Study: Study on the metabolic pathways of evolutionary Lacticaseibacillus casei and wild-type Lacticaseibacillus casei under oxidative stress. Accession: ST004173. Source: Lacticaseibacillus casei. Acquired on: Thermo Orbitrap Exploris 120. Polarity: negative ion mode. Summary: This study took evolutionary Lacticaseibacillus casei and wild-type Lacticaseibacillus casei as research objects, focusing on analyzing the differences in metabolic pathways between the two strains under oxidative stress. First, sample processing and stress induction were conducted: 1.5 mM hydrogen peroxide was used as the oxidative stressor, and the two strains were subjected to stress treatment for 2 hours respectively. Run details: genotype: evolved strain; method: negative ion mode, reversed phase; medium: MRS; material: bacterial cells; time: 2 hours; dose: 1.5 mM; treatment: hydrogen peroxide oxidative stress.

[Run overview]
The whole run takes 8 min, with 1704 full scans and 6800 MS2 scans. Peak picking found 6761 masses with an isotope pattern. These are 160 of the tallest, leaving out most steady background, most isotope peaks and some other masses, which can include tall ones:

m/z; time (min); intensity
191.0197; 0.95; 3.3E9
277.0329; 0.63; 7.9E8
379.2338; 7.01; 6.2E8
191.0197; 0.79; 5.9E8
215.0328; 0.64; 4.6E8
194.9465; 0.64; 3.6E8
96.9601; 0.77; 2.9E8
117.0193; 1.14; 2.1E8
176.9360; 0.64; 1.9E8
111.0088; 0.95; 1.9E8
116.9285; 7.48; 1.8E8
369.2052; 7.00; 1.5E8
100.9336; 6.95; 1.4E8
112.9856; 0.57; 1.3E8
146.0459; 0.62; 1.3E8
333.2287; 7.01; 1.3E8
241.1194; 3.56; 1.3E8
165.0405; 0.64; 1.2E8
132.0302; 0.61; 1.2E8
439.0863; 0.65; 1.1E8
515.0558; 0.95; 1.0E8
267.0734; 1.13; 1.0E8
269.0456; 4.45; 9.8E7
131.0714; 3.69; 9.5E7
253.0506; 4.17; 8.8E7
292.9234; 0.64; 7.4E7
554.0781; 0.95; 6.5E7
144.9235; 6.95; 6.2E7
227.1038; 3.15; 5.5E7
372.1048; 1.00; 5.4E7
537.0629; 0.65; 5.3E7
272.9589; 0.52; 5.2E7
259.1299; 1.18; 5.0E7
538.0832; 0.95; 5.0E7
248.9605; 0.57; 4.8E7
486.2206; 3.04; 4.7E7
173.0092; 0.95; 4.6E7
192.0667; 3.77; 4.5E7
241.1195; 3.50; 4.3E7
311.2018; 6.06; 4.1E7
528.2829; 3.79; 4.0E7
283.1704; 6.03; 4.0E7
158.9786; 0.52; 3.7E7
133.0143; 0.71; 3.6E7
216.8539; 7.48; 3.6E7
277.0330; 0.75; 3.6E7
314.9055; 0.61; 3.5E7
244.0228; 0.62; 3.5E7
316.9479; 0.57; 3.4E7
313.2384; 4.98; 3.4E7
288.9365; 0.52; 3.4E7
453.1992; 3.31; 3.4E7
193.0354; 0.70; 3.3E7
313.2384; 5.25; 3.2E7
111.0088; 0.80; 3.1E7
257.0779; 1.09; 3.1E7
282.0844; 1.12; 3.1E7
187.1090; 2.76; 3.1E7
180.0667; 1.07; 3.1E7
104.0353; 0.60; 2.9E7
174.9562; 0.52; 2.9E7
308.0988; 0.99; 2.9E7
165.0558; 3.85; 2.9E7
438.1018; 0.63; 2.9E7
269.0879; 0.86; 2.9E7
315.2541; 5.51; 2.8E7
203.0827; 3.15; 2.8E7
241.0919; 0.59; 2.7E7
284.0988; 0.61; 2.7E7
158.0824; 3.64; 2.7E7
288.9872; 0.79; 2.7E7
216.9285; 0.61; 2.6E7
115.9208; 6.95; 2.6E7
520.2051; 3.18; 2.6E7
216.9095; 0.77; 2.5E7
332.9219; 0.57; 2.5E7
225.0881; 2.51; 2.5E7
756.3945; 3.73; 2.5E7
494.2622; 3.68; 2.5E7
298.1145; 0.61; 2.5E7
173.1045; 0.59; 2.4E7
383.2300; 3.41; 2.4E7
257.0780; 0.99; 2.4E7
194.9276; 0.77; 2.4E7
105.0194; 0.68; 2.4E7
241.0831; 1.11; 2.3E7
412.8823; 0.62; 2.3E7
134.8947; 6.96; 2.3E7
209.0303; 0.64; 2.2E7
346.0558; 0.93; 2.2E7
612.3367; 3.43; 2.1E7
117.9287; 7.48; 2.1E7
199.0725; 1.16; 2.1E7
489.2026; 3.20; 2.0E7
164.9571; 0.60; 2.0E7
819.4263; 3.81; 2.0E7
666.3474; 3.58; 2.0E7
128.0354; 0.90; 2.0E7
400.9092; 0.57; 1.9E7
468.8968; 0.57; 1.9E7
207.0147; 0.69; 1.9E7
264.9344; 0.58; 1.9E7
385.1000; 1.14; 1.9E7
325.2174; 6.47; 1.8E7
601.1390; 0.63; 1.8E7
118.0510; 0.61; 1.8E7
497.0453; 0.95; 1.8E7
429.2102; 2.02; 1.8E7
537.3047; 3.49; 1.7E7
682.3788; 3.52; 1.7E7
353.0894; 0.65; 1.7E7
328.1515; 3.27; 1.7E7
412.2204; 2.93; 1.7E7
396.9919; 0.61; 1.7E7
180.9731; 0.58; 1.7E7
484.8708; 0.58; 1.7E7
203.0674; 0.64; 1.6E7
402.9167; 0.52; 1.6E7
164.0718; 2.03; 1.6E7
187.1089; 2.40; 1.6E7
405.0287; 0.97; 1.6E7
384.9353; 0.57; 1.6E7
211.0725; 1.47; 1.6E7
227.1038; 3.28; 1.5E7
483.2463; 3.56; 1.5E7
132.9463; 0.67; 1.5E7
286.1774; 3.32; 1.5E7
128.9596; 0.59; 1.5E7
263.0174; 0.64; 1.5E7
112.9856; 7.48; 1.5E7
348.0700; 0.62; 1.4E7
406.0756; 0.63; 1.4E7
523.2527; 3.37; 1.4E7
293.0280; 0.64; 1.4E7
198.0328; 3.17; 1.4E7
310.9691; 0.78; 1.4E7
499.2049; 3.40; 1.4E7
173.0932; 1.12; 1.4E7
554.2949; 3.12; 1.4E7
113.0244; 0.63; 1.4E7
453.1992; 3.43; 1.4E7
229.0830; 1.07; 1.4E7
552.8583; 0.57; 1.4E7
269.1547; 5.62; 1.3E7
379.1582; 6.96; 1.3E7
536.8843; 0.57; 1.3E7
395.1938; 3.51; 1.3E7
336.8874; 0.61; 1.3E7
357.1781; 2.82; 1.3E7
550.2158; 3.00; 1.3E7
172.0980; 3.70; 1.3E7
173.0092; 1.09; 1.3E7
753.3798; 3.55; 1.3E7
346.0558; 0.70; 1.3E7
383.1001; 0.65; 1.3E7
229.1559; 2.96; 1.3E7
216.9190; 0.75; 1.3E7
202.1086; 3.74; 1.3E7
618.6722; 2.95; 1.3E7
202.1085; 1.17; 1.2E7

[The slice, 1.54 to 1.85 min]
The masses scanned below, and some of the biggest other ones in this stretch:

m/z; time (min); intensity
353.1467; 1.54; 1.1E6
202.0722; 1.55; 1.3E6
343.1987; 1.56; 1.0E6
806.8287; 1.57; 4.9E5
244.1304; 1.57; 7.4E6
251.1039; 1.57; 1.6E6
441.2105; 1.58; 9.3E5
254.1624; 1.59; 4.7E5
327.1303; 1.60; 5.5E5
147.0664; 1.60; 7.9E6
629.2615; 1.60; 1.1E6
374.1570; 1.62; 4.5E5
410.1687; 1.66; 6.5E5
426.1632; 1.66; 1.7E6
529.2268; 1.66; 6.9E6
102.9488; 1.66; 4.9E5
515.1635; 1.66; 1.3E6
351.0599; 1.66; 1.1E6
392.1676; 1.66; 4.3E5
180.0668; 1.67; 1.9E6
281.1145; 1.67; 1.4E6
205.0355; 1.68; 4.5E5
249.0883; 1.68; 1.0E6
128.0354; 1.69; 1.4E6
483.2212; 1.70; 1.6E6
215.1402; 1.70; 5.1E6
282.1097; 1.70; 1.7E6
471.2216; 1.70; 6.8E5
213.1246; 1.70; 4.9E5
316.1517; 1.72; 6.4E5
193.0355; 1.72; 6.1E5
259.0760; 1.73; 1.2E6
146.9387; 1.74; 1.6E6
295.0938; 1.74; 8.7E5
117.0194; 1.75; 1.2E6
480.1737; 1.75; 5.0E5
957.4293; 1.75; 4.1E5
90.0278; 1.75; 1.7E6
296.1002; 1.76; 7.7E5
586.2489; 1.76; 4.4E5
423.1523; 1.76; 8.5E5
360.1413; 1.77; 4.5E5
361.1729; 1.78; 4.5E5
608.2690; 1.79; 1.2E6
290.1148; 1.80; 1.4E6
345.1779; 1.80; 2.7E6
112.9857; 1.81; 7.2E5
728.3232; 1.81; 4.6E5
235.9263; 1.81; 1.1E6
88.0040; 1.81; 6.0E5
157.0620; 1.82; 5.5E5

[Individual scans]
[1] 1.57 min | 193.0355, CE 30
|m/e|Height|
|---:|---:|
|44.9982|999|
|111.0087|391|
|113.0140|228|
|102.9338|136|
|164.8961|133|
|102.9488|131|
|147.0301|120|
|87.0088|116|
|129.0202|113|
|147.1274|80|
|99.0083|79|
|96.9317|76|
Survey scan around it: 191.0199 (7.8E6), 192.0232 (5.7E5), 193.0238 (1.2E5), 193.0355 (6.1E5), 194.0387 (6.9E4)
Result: The ion is C6H9O7-.
Peak formulas, by exact mass: m/z 44.9982 CHO2- | m/z 87.0088 C3H3O3- | m/z 99.0083 C4H3O3- | m/z 111.0087 C5H3O3- | m/z 129.0202 C5H5O4- | m/z 147.0301 C5H7O5-

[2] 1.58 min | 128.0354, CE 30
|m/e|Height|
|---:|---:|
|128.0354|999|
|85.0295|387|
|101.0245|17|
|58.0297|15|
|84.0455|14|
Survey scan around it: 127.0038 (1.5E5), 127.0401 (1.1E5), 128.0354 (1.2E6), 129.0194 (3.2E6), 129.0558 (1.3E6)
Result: The ion is C5H6NO3-. May be an in-source fragment.
Peak formulas, by exact mass: m/z 85.0295 C4H5O2- | m/z 101.0245 C4H5O3- | m/z 128.0354 precursor

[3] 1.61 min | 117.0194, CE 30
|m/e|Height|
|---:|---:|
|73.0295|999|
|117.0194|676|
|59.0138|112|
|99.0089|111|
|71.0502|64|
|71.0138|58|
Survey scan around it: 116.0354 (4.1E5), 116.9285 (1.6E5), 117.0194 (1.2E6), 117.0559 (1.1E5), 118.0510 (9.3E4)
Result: The ion is C4H5O4-.
Peak formulas, by exact mass: m/z 59.0138 C2H3O2- | m/z 71.0138 C3H3O2- | m/z 73.0295 C3H5O2- | m/z 99.0089 C4H3O3- | m/z 117.0194 precursor

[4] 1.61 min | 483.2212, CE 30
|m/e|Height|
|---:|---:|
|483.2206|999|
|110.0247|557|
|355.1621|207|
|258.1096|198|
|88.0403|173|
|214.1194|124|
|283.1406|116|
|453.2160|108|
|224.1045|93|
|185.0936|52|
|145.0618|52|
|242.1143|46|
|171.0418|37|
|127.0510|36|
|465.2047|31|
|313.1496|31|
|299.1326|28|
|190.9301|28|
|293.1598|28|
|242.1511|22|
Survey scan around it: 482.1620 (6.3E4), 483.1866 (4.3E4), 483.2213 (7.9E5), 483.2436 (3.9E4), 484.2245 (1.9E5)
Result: Ion C20H31N6O8-, likely [M-H]- of C20H32N6O8; structure open. Likely class: Polypeptides.
Peak formulas, by exact mass: m/z 88.0403 C3H6NO2- | m/z 110.0247 C5H4NO2- | m/z 127.0510 C5H7N2O2- | m/z 145.0618 C5H9N2O3- | m/z 185.0936 C8H13N2O3- | m/z 214.1194 C9H16N3O3- | m/z 224.1045 C10H14N3O3- | m/z 242.1143 C10H16N3O4- | m/z 242.1511 C11H20N3O3- | m/z 258.1096 C10H16N3O5- | m/z 293.1598 C13H25O7- | m/z 299.1326 C7H19N6O7- | m/z 355.1621 C15H23N4O6- | m/z 483.2206 precursor

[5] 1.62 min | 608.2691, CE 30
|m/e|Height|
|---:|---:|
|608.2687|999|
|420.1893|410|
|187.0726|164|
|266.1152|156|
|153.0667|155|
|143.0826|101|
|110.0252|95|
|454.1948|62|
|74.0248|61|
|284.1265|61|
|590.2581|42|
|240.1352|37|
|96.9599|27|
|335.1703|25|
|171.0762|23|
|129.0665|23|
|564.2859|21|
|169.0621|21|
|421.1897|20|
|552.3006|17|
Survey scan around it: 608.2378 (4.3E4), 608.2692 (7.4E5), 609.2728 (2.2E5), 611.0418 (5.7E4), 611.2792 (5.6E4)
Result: The ion is C26H38N7O10-.
Peak formulas, by exact mass: m/z 74.0248 C2H4NO2- | m/z 110.0252 C5H4NO2- | m/z 129.0665 C5H9N2O2- | m/z 143.0826 C6H11N2O2- | m/z 153.0667 C7H9N2O2- | m/z 169.0621 C7H9N2O3- | m/z 187.0726 C7H11N2O4- | m/z 240.1352 C11H18N3O3- | m/z 284.1265 C13H14N7O- | m/z 420.1893 C19H26N5O6- | m/z 454.1948 C19H28N5O8- | m/z 590.2581 C26H36N7O9- | m/z 608.2687 precursor

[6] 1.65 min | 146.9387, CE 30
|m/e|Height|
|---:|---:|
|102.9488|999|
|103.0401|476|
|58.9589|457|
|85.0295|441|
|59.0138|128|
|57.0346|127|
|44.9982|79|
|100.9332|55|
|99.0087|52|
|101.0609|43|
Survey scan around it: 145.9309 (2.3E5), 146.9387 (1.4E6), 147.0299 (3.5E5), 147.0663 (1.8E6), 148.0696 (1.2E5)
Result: Reads as iron adduct ion (FeC2H3O4-). A better scan would help confirm this. The spectrum may be mixed.

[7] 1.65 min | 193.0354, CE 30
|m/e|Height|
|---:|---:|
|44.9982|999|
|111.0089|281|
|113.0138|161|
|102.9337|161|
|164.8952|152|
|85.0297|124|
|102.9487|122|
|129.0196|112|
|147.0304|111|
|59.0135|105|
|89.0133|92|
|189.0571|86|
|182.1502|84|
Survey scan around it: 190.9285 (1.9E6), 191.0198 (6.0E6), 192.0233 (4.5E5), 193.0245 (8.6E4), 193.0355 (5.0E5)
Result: The ion is C6H9O7-.
Peak formulas, by exact mass: m/z 44.9982 CHO2- | m/z 59.0135 C2H3O2- | m/z 85.0297 C4H5O2- | m/z 111.0089 C5H3O3- | m/z 129.0196 C5H5O4- | m/z 147.0304 C5H7O5-

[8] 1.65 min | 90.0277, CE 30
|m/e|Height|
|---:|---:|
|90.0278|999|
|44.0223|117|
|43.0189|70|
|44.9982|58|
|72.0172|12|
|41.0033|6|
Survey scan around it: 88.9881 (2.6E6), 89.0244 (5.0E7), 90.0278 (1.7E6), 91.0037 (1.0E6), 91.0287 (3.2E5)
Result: The ion is C3H5O3-. What was isolated is the M+1 isotope of that ion.

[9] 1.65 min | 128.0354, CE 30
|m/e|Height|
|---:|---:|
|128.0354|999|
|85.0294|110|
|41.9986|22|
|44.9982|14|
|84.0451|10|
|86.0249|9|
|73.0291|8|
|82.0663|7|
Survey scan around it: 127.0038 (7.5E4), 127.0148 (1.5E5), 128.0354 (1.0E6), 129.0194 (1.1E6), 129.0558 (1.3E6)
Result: The ion is C5H6NO3-. May be an in-source fragment.
Peak formulas, by exact mass: m/z 41.9986 CNO- | m/z 44.9982 CHO2- | m/z 73.0291 C3H5O2- | m/z 84.0451 C4H6NO- | m/z 85.0294 C4H5O2- | m/z 86.0249 C3H4NO2- | m/z 128.0354 precursor

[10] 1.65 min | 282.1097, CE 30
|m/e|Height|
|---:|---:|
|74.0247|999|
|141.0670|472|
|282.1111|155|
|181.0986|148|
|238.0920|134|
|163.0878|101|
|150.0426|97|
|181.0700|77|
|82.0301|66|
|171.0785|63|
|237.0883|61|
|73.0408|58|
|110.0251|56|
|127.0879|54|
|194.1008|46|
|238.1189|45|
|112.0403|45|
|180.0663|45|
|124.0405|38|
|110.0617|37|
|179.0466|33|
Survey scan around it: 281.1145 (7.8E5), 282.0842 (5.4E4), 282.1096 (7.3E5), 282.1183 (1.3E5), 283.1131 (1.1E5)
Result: Ion C12H16N3O5-, likely [M-H]- of C12H17N3O5; structure open. Likely class: Carboxylic acids and derivatives.
Structure candidates for C12H17N3O5 [M-H]-, most likely first: O=C(O)CNC(=O)C1CCCN1C(=O)C1CCC(=O)N1 (in silico), p=0.22 | none of these, p=0.78
Peak formulas, by exact mass: m/z 73.0408 C2H5N2O- | m/z 74.0247 C2H4NO2- | m/z 82.0301 C4H4NO- | m/z 110.0251 C5H4NO2- | m/z 112.0403 C5H6NO2- | m/z 127.0879 C6H11N2O- | m/z 141.0670 C6H9N2O2- | m/z 163.0878 C9H11N2O- | m/z 171.0785 C7H11N2O3- | m/z 180.0663 C9H10NO3- | m/z 181.0986 C9H13N2O2- | m/z 237.0883 C11H13N2O4- | m/z 238.1189 C11H16N3O3- | m/z 282.1111 precursor

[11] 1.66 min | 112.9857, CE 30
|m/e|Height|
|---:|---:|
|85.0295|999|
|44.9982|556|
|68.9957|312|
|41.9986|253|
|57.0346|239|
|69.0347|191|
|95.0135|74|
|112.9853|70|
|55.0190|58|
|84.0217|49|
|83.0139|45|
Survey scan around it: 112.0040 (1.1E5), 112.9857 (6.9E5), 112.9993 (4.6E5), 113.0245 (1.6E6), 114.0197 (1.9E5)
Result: The ion is C2F3O2-. Some main peaks are unassigned, so the spectrum may be mixed. The spectrum may be mixed.

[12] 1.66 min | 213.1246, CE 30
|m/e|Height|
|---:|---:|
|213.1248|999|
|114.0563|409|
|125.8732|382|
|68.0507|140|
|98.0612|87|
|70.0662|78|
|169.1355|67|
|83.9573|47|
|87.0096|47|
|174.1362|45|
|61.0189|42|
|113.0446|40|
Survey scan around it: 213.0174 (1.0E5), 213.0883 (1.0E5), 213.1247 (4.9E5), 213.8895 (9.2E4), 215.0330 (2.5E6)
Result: The ion is C10H17N2O3-. Likely class: Carboxylic acids and derivatives.
Peak formulas, by exact mass: m/z 68.0507 C4H6N- | m/z 70.0662 C4H8N- | m/z 87.0096 C3H3O3- | m/z 98.0612 C5H8NO- | m/z 114.0563 C5H8NO2- | m/z 169.1355 C9H17N2O- | m/z 213.1248 precursor

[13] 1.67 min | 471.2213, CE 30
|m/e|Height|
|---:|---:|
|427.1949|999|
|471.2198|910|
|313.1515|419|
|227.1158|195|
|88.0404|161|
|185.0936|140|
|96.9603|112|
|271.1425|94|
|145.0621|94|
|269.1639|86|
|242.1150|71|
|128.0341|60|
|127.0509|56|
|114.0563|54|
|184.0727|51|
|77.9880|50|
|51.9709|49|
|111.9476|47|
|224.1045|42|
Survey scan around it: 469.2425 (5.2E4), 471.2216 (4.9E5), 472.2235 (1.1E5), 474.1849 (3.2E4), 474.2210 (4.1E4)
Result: Ion C19H31N6O8-, likely [M-H]- of C19H32N6O8; structure open. Likely class: Polypeptides.
Peak formulas, by exact mass: m/z 88.0404 C3H6NO2- | m/z 114.0563 C5H8NO2- | m/z 127.0509 C5H7N2O2- | m/z 145.0621 C5H9N2O3- | m/z 184.0727 C7H10N3O3- | m/z 185.0936 C8H13N2O3- | m/z 224.1045 C10H14N3O3- | m/z 227.1158 C9H15N4O3- | m/z 242.1150 C10H16N3O4- | m/z 313.1515 C13H21N4O5- | m/z 427.1949 C17H27N6O7- | m/z 471.2198 precursor

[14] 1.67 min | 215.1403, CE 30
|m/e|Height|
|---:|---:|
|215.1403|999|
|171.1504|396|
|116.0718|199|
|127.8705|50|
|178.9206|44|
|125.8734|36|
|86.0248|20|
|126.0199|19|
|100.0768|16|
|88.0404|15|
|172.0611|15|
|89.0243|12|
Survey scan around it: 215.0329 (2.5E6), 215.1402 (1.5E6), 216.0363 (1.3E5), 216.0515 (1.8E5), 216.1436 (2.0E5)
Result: [M-H]- of C10H20N2O3; a weak lead is Valylvaline, CC(C)C(N)C(=O)NC(C(=O)O)C(C)C or something close to it. Likely class: Carboxylic acids and derivatives. The spectrum may be mixed.
Peak formulas, by exact mass: m/z 86.0248 C3H4NO2- | m/z 100.0768 C5H10NO- | m/z 116.0718 C5H10NO2- | m/z 171.1504 C9H19N2O- | m/z 215.1403 precursor

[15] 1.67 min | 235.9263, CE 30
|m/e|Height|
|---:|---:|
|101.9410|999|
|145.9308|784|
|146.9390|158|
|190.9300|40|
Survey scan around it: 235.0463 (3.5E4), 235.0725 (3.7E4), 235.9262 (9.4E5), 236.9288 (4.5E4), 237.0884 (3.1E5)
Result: Likely inorganic or metal-containing ion.

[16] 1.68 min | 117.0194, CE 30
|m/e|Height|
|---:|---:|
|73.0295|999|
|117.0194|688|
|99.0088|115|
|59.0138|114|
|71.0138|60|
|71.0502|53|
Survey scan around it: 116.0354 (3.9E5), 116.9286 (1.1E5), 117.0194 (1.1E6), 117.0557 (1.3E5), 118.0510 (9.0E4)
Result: The ion is C4H5O4-. May be an in-source fragment.
Peak formulas, by exact mass: m/z 59.0138 C2H3O2- | m/z 71.0138 C3H3O2- | m/z 73.0295 C3H5O2- | m/z 99.0088 C4H3O3- | m/z 117.0194 precursor

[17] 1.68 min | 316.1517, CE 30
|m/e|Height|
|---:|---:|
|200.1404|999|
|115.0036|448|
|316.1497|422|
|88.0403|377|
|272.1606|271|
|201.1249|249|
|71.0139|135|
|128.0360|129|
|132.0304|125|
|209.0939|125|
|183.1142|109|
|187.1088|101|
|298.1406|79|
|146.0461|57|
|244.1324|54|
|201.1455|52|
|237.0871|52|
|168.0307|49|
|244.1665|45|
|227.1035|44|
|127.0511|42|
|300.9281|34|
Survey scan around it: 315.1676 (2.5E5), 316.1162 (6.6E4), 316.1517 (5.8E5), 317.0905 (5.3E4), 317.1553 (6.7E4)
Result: The ion is C13H22N3O6-.
Peak formulas, by exact mass: m/z 71.0139 C3H3O2- | m/z 88.0403 C3H6NO2- | m/z 115.0036 C4H3O4- | m/z 127.0511 C5H7N2O2- | m/z 128.0360 C5H6NO3- | m/z 132.0304 C4H6NO4- | m/z 146.0461 C5H8NO4- | m/z 168.0307 C7H6NO4- | m/z 183.1142 C9H15N2O2- | m/z 187.1088 C8H15N2O3- | m/z 200.1404 C9H18N3O2- | m/z 201.1249 C9H17N2O3- | m/z 209.0939 C10H13N2O3- | m/z 227.1035 C10H15N2O4- | m/z 237.0871 C11H13N2O4- | m/z 244.1665 C11H22N3O3- | m/z 298.1406 C13H20N3O5- | m/z 316.1497 precursor

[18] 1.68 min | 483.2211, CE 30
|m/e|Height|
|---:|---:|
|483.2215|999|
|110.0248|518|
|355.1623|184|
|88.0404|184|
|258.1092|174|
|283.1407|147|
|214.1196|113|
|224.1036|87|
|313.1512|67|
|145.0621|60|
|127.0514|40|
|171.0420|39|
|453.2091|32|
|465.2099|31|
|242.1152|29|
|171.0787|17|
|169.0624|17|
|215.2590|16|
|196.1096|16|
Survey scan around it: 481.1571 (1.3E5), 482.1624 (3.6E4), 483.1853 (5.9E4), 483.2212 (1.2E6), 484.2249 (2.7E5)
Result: Ion C20H31N6O8-, likely [M-H]- of C20H32N6O8; structure open. Likely class: Polypeptides.
Peak formulas, by exact mass: m/z 88.0404 C3H6NO2- | m/z 110.0248 C5H4NO2- | m/z 127.0514 C5H7N2O2- | m/z 145.0621 C5H9N2O3- | m/z 214.1196 C9H16N3O3- | m/z 224.1036 C10H14N3O3- | m/z 242.1152 C10H16N3O4- | m/z 258.1092 C10H16N3O5- | m/z 313.1512 C13H21N4O5- | m/z 355.1623 C15H23N4O6- | m/z 453.2091 C19H29N6O7- | m/z 465.2099 C20H29N6O7- | m/z 483.2215 precursor

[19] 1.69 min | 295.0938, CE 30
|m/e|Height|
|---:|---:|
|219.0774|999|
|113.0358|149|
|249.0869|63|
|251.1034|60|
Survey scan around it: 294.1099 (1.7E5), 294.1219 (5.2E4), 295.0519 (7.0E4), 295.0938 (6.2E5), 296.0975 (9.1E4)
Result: The ion is C13H15N2O6-.
Peak formulas, by exact mass: m/z 113.0358 C4H5N2O2- | m/z 219.0774 C11H11N2O3- | m/z 251.1034 C12H15N2O4-

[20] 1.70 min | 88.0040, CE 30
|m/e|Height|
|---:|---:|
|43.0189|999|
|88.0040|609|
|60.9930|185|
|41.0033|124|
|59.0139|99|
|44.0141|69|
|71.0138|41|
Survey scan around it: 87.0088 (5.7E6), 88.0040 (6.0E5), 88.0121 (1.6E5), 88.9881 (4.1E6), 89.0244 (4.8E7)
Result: Precursor loses HCN to 60.9930. Low-mass fragments fit 41.0033 C2HO-.

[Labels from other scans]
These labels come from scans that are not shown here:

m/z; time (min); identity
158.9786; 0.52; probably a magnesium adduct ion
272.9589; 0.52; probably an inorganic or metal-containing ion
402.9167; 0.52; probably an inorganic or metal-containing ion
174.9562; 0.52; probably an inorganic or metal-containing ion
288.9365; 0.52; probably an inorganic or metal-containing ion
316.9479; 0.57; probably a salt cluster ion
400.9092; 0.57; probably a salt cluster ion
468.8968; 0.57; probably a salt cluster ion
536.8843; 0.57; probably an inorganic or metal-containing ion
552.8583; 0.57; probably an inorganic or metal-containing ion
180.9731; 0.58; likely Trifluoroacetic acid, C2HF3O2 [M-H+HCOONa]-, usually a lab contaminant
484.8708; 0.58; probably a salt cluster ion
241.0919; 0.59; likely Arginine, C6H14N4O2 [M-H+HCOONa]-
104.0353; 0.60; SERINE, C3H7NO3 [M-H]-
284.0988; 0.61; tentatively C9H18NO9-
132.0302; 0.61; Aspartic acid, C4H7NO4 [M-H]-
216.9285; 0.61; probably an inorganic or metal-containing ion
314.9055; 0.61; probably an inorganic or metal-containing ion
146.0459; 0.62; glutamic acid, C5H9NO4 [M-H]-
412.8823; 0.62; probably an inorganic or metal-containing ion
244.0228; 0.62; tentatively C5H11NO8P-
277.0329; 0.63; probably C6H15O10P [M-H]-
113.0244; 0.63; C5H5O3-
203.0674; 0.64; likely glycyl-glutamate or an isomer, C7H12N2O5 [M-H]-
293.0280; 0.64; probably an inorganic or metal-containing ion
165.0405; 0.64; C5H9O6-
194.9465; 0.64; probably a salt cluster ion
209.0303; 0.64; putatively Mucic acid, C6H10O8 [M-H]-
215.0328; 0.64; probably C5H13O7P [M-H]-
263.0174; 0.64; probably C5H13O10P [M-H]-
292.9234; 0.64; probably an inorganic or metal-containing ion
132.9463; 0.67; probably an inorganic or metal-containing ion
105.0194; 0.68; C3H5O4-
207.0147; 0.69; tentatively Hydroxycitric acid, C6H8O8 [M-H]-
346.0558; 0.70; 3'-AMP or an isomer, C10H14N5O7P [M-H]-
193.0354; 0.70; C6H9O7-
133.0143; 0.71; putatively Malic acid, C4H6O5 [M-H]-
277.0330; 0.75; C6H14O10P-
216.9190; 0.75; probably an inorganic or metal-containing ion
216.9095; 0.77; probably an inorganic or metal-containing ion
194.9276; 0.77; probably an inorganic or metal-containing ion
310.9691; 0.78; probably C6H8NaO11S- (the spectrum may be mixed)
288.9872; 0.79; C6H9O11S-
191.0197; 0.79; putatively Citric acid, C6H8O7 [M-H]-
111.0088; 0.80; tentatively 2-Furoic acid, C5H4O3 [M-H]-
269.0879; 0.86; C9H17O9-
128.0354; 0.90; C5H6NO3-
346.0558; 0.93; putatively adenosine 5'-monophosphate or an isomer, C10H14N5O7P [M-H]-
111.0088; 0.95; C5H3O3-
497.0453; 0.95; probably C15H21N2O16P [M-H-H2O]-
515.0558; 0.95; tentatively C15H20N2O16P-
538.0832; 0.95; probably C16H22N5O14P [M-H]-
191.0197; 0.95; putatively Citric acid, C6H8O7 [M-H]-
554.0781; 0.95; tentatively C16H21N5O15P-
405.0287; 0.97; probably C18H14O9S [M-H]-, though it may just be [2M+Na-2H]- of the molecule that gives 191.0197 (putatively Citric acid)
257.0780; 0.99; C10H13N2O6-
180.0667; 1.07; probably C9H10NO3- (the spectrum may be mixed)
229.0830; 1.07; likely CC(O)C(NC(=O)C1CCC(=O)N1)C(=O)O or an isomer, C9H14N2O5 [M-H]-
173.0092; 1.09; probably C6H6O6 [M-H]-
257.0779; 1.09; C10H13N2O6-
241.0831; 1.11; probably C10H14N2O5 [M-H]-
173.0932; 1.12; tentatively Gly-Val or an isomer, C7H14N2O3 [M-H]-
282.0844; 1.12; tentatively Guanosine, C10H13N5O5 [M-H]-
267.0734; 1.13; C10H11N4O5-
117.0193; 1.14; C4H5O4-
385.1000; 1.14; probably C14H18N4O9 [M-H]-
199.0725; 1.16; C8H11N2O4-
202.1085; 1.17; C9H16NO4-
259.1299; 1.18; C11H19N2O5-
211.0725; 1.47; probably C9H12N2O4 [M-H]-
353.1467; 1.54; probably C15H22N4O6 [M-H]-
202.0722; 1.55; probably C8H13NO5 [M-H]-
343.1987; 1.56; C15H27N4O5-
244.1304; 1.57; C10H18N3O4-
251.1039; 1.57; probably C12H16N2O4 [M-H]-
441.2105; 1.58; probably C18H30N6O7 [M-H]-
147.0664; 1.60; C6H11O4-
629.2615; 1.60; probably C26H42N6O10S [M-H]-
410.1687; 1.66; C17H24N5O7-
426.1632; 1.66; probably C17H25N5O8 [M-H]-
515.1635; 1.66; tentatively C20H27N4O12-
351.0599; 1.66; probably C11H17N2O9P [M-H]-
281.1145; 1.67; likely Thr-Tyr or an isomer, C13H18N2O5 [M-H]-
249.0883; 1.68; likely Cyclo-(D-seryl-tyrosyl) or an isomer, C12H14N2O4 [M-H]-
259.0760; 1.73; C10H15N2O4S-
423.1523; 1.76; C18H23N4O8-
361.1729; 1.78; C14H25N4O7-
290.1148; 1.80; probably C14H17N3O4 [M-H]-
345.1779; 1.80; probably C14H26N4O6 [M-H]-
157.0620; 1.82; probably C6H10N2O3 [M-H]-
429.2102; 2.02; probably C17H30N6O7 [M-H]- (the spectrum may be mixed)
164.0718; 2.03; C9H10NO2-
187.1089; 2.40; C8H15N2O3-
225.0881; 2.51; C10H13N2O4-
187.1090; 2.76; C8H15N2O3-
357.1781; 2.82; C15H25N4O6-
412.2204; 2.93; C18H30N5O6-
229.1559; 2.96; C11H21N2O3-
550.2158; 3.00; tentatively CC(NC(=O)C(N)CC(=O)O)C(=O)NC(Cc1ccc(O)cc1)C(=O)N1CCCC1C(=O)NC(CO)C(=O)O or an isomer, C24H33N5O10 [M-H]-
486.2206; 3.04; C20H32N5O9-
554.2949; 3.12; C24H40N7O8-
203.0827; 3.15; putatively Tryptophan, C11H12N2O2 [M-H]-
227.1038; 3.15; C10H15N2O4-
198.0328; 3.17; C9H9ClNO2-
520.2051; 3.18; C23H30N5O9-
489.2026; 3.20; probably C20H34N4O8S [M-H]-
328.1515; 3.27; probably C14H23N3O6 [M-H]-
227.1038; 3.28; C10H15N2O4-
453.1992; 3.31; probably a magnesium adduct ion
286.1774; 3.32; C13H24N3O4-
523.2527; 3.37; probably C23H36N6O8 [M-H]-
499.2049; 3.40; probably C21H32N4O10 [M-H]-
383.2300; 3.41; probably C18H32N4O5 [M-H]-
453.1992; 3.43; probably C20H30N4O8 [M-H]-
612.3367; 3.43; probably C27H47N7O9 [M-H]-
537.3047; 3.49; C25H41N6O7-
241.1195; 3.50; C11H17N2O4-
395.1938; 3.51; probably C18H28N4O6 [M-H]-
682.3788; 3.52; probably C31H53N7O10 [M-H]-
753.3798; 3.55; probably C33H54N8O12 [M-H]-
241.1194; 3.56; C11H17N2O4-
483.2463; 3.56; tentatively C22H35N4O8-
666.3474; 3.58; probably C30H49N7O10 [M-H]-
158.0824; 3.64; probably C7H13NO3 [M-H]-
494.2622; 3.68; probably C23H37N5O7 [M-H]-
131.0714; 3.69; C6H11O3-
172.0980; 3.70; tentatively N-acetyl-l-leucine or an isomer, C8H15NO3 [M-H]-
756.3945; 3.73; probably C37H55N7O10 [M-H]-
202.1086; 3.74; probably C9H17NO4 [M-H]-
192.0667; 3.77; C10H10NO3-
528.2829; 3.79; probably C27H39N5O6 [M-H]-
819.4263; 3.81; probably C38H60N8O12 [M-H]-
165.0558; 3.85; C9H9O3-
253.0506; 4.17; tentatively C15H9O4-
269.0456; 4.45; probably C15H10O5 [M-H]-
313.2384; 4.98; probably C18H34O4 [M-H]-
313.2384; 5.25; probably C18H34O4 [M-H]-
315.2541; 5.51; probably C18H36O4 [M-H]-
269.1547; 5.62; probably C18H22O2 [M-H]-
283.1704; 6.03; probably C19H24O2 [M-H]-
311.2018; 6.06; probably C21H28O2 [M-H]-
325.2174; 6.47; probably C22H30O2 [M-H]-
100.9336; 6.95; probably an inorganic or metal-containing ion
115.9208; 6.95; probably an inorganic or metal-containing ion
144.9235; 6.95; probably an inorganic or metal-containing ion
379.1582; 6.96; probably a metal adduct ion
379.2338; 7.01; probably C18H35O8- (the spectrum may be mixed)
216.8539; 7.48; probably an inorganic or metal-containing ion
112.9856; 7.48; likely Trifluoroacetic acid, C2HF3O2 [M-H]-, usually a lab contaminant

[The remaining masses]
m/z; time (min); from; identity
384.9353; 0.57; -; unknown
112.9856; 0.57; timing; probably [M-H]- of the molecule that gives 180.9731 (likely Trifluoroacetic acid), usually a lab contaminant
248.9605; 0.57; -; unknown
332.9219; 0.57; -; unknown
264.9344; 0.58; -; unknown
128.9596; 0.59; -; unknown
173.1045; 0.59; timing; probably [M-H]- of the molecule that gives 241.0919 (likely Arginine)
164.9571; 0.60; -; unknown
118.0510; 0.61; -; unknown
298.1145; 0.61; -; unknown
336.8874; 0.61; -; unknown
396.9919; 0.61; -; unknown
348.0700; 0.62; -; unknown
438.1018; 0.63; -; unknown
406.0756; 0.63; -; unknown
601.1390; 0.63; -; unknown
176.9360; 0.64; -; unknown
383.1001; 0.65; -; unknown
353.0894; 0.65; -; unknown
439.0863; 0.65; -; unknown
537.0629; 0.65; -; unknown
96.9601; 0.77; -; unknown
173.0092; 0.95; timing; probably [M-H-H2O]- of the molecule that gives 191.0197 (putatively Citric acid)
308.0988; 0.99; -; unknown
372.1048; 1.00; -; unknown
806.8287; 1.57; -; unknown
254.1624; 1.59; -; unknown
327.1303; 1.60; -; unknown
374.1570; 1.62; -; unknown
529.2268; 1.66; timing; probably [M+HCOO]- of the molecule that gives 483.2212 (C20H32N6O8)
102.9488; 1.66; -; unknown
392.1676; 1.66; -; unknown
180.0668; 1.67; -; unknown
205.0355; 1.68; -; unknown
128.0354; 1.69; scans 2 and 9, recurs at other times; C5H6NO3- (perhaps background, or a peak's tail)
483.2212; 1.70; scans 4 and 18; probably C20H32N6O8 [M-H]-
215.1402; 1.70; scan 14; tentatively Valylvaline or an isomer, C10H20N2O3 [M-H]- (the spectrum may be mixed)
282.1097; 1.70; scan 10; probably C12H17N3O5 [M-H]-
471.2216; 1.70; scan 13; probably C19H32N6O8 [M-H]-
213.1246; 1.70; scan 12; C10H17N2O3-
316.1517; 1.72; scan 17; C13H22N3O6-
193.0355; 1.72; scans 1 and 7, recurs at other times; C6H9O7- (perhaps background, or a peak's tail)
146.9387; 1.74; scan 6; probably an iron adduct ion
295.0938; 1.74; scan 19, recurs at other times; C13H15N2O6- (perhaps background, or a peak's tail)
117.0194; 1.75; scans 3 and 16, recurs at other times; C4H5O4- (perhaps background, or a peak's tail)
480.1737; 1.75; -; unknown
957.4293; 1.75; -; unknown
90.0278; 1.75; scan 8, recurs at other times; perhaps an isotope peak of C3H5O3- (perhaps background, or a peak's tail)
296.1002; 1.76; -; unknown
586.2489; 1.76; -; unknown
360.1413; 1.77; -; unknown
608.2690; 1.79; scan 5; C26H38N7O10-
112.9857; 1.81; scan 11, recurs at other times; probably C2F3O2- (the spectrum may be mixed) (perhaps background, or a peak's tail)
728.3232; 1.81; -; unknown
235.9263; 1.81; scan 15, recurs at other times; probably an inorganic or metal-containing ion (perhaps background, or a peak's tail)
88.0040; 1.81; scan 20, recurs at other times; unknown (perhaps background, or a peak's tail)
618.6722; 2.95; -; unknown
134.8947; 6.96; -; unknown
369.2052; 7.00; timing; probably [M+Cl]- of the molecule that gives 379.2338 (C17H34O6)
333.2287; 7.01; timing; probably [M-H]- of the molecule that gives 379.2338 (C17H34O6)
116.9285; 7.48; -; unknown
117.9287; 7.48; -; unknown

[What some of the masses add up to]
- At 0.58 min, 2 masses probably come from one molecule, likely Trifluoroacetic acid (C2HF3O2), usually a lab contaminant: 180.9731 [M-H+HCOONa]- and 112.9856 [M-H]-.
- At 0.59 min, 2 masses probably come from one molecule, likely Arginine (C6H14N4O2): 241.0919 [M-H+HCOONa]- and 173.1045 [M-H]-.
- At 0.95 min, 2 masses probably come from one molecule, putatively Citric acid (C6H8O7): 191.0197 [M-H]- and 173.0092 [M-H-H2O]-.
- At 1.70 min, 2 masses probably come from one molecule, C20H32N6O8: 483.2212 [M-H]- and 529.2268 [M+HCOO]-.
- At 7.01 min, 3 masses probably come from one molecule, C17H34O6: 379.2338 [M+HCOO]-, 333.2287 [M-H]- and 369.2052 [M+Cl]-.